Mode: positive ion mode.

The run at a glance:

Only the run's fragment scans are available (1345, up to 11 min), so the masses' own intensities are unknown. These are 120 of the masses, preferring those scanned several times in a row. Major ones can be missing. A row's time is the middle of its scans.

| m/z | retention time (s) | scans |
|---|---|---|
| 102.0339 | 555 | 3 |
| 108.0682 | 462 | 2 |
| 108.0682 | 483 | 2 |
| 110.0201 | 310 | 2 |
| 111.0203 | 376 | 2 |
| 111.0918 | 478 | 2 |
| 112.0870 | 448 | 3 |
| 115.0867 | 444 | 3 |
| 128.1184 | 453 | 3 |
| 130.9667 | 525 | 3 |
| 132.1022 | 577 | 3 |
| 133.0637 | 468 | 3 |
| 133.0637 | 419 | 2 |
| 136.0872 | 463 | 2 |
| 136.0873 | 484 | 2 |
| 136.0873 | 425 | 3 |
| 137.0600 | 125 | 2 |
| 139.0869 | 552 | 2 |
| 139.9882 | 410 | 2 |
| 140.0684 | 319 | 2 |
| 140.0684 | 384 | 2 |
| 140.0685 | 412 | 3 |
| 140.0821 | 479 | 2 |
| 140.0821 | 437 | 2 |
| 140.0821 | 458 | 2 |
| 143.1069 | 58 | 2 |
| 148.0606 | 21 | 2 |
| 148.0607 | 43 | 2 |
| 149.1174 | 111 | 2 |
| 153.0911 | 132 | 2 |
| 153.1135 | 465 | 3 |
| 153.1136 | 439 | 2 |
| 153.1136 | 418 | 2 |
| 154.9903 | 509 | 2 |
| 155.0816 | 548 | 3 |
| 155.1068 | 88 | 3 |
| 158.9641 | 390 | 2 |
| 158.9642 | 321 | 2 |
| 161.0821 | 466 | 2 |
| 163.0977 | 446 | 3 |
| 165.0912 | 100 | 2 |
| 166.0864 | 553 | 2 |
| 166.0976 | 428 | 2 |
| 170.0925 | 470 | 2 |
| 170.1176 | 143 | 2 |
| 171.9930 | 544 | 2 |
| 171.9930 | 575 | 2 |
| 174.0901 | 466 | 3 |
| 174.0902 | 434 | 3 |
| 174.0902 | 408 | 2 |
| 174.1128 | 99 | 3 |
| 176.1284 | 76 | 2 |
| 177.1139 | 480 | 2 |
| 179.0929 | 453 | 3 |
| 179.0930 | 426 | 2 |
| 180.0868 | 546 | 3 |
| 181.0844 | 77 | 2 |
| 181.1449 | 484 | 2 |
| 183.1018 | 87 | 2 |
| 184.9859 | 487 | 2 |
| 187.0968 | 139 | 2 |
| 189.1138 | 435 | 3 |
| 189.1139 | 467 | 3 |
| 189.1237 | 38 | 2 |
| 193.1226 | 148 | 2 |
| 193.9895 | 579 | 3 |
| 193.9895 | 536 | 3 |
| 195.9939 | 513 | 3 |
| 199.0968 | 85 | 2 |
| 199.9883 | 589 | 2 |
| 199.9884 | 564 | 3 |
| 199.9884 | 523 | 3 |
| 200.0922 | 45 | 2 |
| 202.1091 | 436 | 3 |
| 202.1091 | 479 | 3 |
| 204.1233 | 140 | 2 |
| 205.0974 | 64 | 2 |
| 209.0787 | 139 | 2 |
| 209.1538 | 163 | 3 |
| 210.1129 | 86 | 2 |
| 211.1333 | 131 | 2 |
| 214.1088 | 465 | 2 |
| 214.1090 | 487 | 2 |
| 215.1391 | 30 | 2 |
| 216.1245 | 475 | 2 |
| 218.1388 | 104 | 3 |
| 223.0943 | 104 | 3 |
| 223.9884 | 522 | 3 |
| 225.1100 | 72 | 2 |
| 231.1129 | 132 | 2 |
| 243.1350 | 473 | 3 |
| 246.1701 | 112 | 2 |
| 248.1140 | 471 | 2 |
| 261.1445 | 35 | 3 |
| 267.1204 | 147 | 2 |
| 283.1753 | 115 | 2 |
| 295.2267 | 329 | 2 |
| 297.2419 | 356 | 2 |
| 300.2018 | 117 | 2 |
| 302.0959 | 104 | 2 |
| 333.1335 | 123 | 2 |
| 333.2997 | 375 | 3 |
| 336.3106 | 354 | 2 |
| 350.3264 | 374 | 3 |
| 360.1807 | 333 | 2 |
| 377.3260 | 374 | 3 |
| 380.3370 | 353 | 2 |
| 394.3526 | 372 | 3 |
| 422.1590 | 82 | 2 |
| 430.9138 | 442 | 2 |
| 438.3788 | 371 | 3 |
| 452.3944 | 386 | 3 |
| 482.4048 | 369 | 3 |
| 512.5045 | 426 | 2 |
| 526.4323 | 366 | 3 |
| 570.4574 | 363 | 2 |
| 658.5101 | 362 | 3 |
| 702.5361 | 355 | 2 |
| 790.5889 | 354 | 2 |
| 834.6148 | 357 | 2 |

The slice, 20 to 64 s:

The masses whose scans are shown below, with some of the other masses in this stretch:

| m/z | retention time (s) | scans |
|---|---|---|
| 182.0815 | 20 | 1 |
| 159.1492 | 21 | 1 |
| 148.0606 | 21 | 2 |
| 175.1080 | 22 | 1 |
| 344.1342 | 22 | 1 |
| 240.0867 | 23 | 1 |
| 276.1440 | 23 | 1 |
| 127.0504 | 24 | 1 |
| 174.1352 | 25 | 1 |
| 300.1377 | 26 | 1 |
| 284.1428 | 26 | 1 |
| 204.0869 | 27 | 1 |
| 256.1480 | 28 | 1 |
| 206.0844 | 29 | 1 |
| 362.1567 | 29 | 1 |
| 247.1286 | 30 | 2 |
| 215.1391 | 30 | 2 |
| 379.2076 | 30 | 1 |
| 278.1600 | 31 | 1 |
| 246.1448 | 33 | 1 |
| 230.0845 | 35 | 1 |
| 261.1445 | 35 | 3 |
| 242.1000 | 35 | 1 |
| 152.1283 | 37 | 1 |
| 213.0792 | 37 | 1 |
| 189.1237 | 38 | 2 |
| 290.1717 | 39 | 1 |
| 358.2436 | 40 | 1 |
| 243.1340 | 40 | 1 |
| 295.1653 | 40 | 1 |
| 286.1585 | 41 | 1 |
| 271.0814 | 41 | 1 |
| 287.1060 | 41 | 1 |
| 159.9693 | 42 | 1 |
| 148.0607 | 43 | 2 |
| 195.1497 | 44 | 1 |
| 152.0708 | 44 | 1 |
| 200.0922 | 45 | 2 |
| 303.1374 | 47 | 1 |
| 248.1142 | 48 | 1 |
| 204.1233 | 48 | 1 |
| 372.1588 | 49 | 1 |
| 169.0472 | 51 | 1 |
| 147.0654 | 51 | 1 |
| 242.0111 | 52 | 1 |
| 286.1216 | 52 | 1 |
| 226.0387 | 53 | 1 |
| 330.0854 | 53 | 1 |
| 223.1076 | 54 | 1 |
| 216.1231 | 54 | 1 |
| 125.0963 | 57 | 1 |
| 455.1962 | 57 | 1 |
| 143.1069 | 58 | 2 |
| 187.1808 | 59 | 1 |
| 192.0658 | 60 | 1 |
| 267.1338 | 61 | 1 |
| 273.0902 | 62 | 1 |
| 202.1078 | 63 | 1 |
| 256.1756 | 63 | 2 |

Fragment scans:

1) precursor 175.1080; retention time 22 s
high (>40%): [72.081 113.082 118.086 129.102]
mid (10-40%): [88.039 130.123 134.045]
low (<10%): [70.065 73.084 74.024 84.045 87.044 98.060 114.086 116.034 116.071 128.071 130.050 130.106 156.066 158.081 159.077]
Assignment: Tentatively Gly-Val, CC(C)C(NC(=O)CN)C(=O)O or a related isomer (C7H14N2O3, [M+H]+).
Structure candidates for C7H14N2O3 [M+H]+, most likely first:
33% Gly-Val, CC(C)C(NC(=O)CN)C(=O)O
67% not listed

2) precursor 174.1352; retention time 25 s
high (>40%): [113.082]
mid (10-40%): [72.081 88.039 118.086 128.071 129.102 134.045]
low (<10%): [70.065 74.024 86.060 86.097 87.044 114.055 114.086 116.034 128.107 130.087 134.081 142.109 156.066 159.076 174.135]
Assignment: Small ions: 129.102 C6H13N2O+, 118.086 C5H12NO2+, 113.082 C4H9N4+.

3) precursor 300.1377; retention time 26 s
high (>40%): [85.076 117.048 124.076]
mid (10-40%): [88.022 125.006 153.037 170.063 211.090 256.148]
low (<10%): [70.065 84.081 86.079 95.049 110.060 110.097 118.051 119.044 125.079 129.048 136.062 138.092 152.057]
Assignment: C13H22N3O3S+; most likely C13H21N3O3S as [M+H]+. No structure assigned.

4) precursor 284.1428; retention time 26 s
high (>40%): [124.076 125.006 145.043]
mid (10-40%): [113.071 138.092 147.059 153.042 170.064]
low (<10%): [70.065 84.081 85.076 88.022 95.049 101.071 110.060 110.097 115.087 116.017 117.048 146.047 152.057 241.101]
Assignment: C13H22N3O2S+; most likely C13H21N3O2S as [M+H]+. No structure assigned.

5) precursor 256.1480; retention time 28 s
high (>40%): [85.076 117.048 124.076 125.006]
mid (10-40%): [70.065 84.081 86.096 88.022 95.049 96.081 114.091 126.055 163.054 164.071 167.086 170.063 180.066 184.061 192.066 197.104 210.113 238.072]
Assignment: C12H22N3OS+; most likely C12H21N3OS as [M+H]+. No structure assigned. This scan alone may not settle the call.

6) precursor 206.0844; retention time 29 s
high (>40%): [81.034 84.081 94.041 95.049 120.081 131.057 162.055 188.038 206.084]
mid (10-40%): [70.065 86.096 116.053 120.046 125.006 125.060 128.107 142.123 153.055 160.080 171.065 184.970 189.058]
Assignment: Best ion formula, uncertain: C8H16NO3S+.

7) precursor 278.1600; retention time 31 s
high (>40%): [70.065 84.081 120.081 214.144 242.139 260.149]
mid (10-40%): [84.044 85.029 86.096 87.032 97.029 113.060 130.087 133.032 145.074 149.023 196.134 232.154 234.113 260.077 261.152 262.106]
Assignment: Best ion formula, uncertain: C12H24NO6+.

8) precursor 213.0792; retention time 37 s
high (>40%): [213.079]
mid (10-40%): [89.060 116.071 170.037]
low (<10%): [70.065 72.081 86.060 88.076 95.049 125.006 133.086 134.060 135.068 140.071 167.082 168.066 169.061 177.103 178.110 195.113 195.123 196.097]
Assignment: Neutral losses: HCl to 177.103. Small ions: 133.086 C6H13O3+, 95.049 C6H7O+, 89.060 C4H9O2+, 72.081 C4H10N+, 70.065 C4H8N+.

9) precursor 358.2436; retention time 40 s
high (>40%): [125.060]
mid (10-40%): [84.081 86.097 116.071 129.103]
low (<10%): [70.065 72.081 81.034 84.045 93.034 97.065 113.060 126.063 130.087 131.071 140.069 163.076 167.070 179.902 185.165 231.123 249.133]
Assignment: Small ions: 129.103 C6H13N2O+, 125.060 C7H9O2+, 116.071 C5H10NO2+, 86.097 C5H12N+, 84.081 C5H10N+.

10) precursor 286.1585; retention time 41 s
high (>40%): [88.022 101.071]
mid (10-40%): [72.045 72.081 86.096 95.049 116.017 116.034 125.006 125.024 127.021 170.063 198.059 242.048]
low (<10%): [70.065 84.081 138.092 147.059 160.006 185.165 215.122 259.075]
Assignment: Formula candidates: C13H24N3O2S+, score 0.20. Small ions: 101.071 C4H9N2O+, 95.049 C6H7O+, 86.096 C5H12N+, 72.081 C4H10N+, 72.045 C3H6NO+.

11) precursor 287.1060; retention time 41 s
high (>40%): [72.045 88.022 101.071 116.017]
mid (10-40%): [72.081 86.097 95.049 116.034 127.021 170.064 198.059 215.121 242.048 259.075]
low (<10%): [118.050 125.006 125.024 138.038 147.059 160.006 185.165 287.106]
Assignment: C12H19N2O4S+; most likely C12H18N2O4S as [M+H]+. No structure assigned.
Structure candidates for C12H18N2O4S [M+H]+, most likely first:
22% CN(C)Cc1ccc(CSCCNC(=O)C(=O)O)o1 (in silico)
78% not listed

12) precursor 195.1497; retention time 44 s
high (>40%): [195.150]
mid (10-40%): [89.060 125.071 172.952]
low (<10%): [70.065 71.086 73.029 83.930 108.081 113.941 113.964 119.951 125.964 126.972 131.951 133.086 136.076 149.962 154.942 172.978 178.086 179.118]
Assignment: Best ion formula, uncertain: C11H19N2O+. The call may need more than this one scan.

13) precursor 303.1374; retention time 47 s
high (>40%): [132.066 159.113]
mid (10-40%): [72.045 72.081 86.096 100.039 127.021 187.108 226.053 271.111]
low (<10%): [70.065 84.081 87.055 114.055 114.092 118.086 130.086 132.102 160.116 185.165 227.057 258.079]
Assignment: Best ion formula, uncertain: C13H23N2O4S+.

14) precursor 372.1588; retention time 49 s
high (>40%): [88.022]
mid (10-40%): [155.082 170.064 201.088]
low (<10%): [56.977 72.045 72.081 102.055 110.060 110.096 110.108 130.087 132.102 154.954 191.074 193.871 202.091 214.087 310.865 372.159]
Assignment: Formula candidates: C16H26N3O5S+, score 0.69. If right, neutral C16H25N3O5S, [M+H]+. Small ions: 155.082 C7H11N2O2+, 130.087 C6H12NO2+, 72.081 C4H10N+, 72.045 C3H6NO+.

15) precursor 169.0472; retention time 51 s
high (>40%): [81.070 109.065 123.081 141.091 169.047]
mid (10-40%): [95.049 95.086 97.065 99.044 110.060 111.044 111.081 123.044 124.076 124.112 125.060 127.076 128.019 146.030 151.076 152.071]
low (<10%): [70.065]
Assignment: Small ions: 99.044 C5H7O2+, 97.065 C6H9O+.

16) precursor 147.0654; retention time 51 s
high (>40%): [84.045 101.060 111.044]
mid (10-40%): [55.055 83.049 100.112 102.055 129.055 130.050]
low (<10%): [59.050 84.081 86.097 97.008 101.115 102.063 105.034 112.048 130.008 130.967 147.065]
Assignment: Likely adipic acid, O=C(O)CCCCC(=O)O (C6H10O4, [M+H]+). Class: Fatty Acyls.
Structure candidates for C6H10O4 [M+H]+, most likely first:
81% adipic acid, O=C(O)CCCCC(=O)O
19% not listed

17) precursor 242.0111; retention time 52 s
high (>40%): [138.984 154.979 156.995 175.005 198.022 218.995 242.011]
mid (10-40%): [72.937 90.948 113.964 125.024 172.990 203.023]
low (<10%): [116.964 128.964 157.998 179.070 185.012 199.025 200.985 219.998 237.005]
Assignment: Probably not a sample metabolite as such: iron adduct ion, FeC8H12NO4+.

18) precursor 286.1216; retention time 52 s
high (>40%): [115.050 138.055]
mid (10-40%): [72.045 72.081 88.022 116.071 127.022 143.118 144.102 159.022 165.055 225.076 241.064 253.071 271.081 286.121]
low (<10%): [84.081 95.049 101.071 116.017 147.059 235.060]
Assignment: Formula candidates: C12H20N3O3S+, score 0.25. Neutral losses: C2H7N to 241.064. Small ions: 143.118 C7H15N2O+, 138.055 C7H8NO2+, 116.071 C5H10NO2+, 115.050 C4H7N2O2+, 72.045 C3H6NO+.

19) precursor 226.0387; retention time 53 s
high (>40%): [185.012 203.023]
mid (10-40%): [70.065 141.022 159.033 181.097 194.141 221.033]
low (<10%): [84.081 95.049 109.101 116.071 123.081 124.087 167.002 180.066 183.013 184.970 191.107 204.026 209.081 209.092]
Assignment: Reads as metal adduct ion.

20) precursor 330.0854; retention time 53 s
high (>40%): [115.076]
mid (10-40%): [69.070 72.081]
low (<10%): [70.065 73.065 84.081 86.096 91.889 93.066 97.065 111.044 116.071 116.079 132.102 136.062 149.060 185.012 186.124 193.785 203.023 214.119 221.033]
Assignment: Small ions: 115.076 C6H11O2+, 97.065 C6H9O+, 86.096 C5H12N+, 72.081 C4H10N+, 69.070 C5H9+.

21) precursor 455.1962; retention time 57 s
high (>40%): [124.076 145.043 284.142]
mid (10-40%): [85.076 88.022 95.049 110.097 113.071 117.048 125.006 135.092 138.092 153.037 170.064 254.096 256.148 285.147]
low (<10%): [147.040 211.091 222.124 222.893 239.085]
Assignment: Formula candidates: C20H31N4O6S+, score 0.30. Small ions: 138.092 C8H12NO+, 135.092 C8H11N2+, 124.076 C7H10NO+, 113.071 C5H9N2O+, 95.049 C6H7O+.

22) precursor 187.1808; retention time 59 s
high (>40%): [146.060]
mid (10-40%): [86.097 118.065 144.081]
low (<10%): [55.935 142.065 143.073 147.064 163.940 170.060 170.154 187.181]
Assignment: C10H23N2O+; most likely C10H22N2O as [M+H]+. No structure assigned. Some main peaks are unassigned, so the spectrum may be mixed.

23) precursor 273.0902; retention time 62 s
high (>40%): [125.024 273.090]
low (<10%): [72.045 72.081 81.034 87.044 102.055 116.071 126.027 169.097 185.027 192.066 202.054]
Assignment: Best ion formula, uncertain: C11H17N2O4S+.

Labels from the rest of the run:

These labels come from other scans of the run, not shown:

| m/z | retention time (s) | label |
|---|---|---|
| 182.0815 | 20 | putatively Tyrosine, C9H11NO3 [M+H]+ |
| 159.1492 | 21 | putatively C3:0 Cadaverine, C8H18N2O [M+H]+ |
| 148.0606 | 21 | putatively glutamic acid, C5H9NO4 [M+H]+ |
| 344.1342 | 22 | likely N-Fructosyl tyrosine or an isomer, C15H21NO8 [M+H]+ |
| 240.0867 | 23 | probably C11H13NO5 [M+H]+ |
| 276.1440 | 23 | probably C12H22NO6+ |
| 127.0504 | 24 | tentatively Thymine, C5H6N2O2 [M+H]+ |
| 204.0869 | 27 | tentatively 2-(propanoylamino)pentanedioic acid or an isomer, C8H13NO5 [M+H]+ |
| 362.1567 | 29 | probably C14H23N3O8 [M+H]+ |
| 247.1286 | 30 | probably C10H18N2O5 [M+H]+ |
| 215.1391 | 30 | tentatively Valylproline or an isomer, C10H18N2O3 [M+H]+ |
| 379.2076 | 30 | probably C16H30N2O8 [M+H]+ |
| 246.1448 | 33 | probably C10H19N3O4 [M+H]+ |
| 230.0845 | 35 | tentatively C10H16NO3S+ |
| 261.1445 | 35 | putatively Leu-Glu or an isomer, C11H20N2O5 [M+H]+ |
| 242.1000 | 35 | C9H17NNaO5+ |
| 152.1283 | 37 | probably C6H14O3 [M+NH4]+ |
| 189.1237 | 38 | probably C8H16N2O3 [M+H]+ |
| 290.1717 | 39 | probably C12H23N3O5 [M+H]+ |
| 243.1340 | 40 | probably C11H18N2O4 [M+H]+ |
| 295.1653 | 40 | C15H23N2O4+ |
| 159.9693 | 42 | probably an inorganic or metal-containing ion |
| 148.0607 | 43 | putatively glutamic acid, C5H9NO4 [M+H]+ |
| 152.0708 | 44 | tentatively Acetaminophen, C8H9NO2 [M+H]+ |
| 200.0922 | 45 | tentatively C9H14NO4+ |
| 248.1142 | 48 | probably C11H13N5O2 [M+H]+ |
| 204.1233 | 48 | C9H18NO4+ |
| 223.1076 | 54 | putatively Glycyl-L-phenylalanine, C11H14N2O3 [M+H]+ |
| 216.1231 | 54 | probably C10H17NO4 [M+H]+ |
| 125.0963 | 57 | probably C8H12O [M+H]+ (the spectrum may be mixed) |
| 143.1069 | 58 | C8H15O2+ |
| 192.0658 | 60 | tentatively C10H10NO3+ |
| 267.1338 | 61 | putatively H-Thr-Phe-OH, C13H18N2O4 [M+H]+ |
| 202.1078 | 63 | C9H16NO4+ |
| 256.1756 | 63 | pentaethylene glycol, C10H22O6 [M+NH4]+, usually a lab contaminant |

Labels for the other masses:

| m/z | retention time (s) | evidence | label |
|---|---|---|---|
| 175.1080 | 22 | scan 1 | tentatively Gly-Val or an isomer, C7H14N2O3 [M+H]+ |
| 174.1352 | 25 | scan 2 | unlabelled |
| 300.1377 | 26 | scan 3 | probably C13H21N3O3S [M+H]+ |
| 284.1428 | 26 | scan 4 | probably C13H21N3O2S [M+H]+ |
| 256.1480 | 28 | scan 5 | probably C12H21N3OS [M+H]+ |
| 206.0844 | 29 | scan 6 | tentatively C8H16NO3S+ |
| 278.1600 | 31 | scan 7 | tentatively C12H24NO6+ |
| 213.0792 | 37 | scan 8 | unlabelled |
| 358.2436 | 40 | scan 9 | unlabelled |
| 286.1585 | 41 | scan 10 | unlabelled |
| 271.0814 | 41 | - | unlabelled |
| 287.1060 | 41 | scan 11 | probably C12H18N2O4S [M+H]+ |
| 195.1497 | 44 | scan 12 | tentatively C11H19N2O+ |
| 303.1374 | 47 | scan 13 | tentatively C13H23N2O4S+ |
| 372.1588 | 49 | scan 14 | unlabelled |
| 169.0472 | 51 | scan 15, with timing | probably [M+Na]+ of the molecule that gives 147.0654 (likely adipic acid) |
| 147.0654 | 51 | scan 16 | likely adipic acid, C6H10O4 [M+H]+ |
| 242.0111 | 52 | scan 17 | probably an iron adduct ion |
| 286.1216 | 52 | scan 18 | unlabelled |
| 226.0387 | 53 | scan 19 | probably a metal adduct ion |
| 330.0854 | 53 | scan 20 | unlabelled |
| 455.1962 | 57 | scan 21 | unlabelled |
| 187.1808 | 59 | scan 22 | probably C10H22N2O [M+H]+ (the spectrum may be mixed) |
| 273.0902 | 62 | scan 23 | tentatively C11H17N2O4S+ |

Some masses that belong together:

- At 51 s, 2 masses probably come from one molecule, likely adipic acid (C6H10O4): 147.0654 [M+H]+ and 169.0472 [M+Na]+.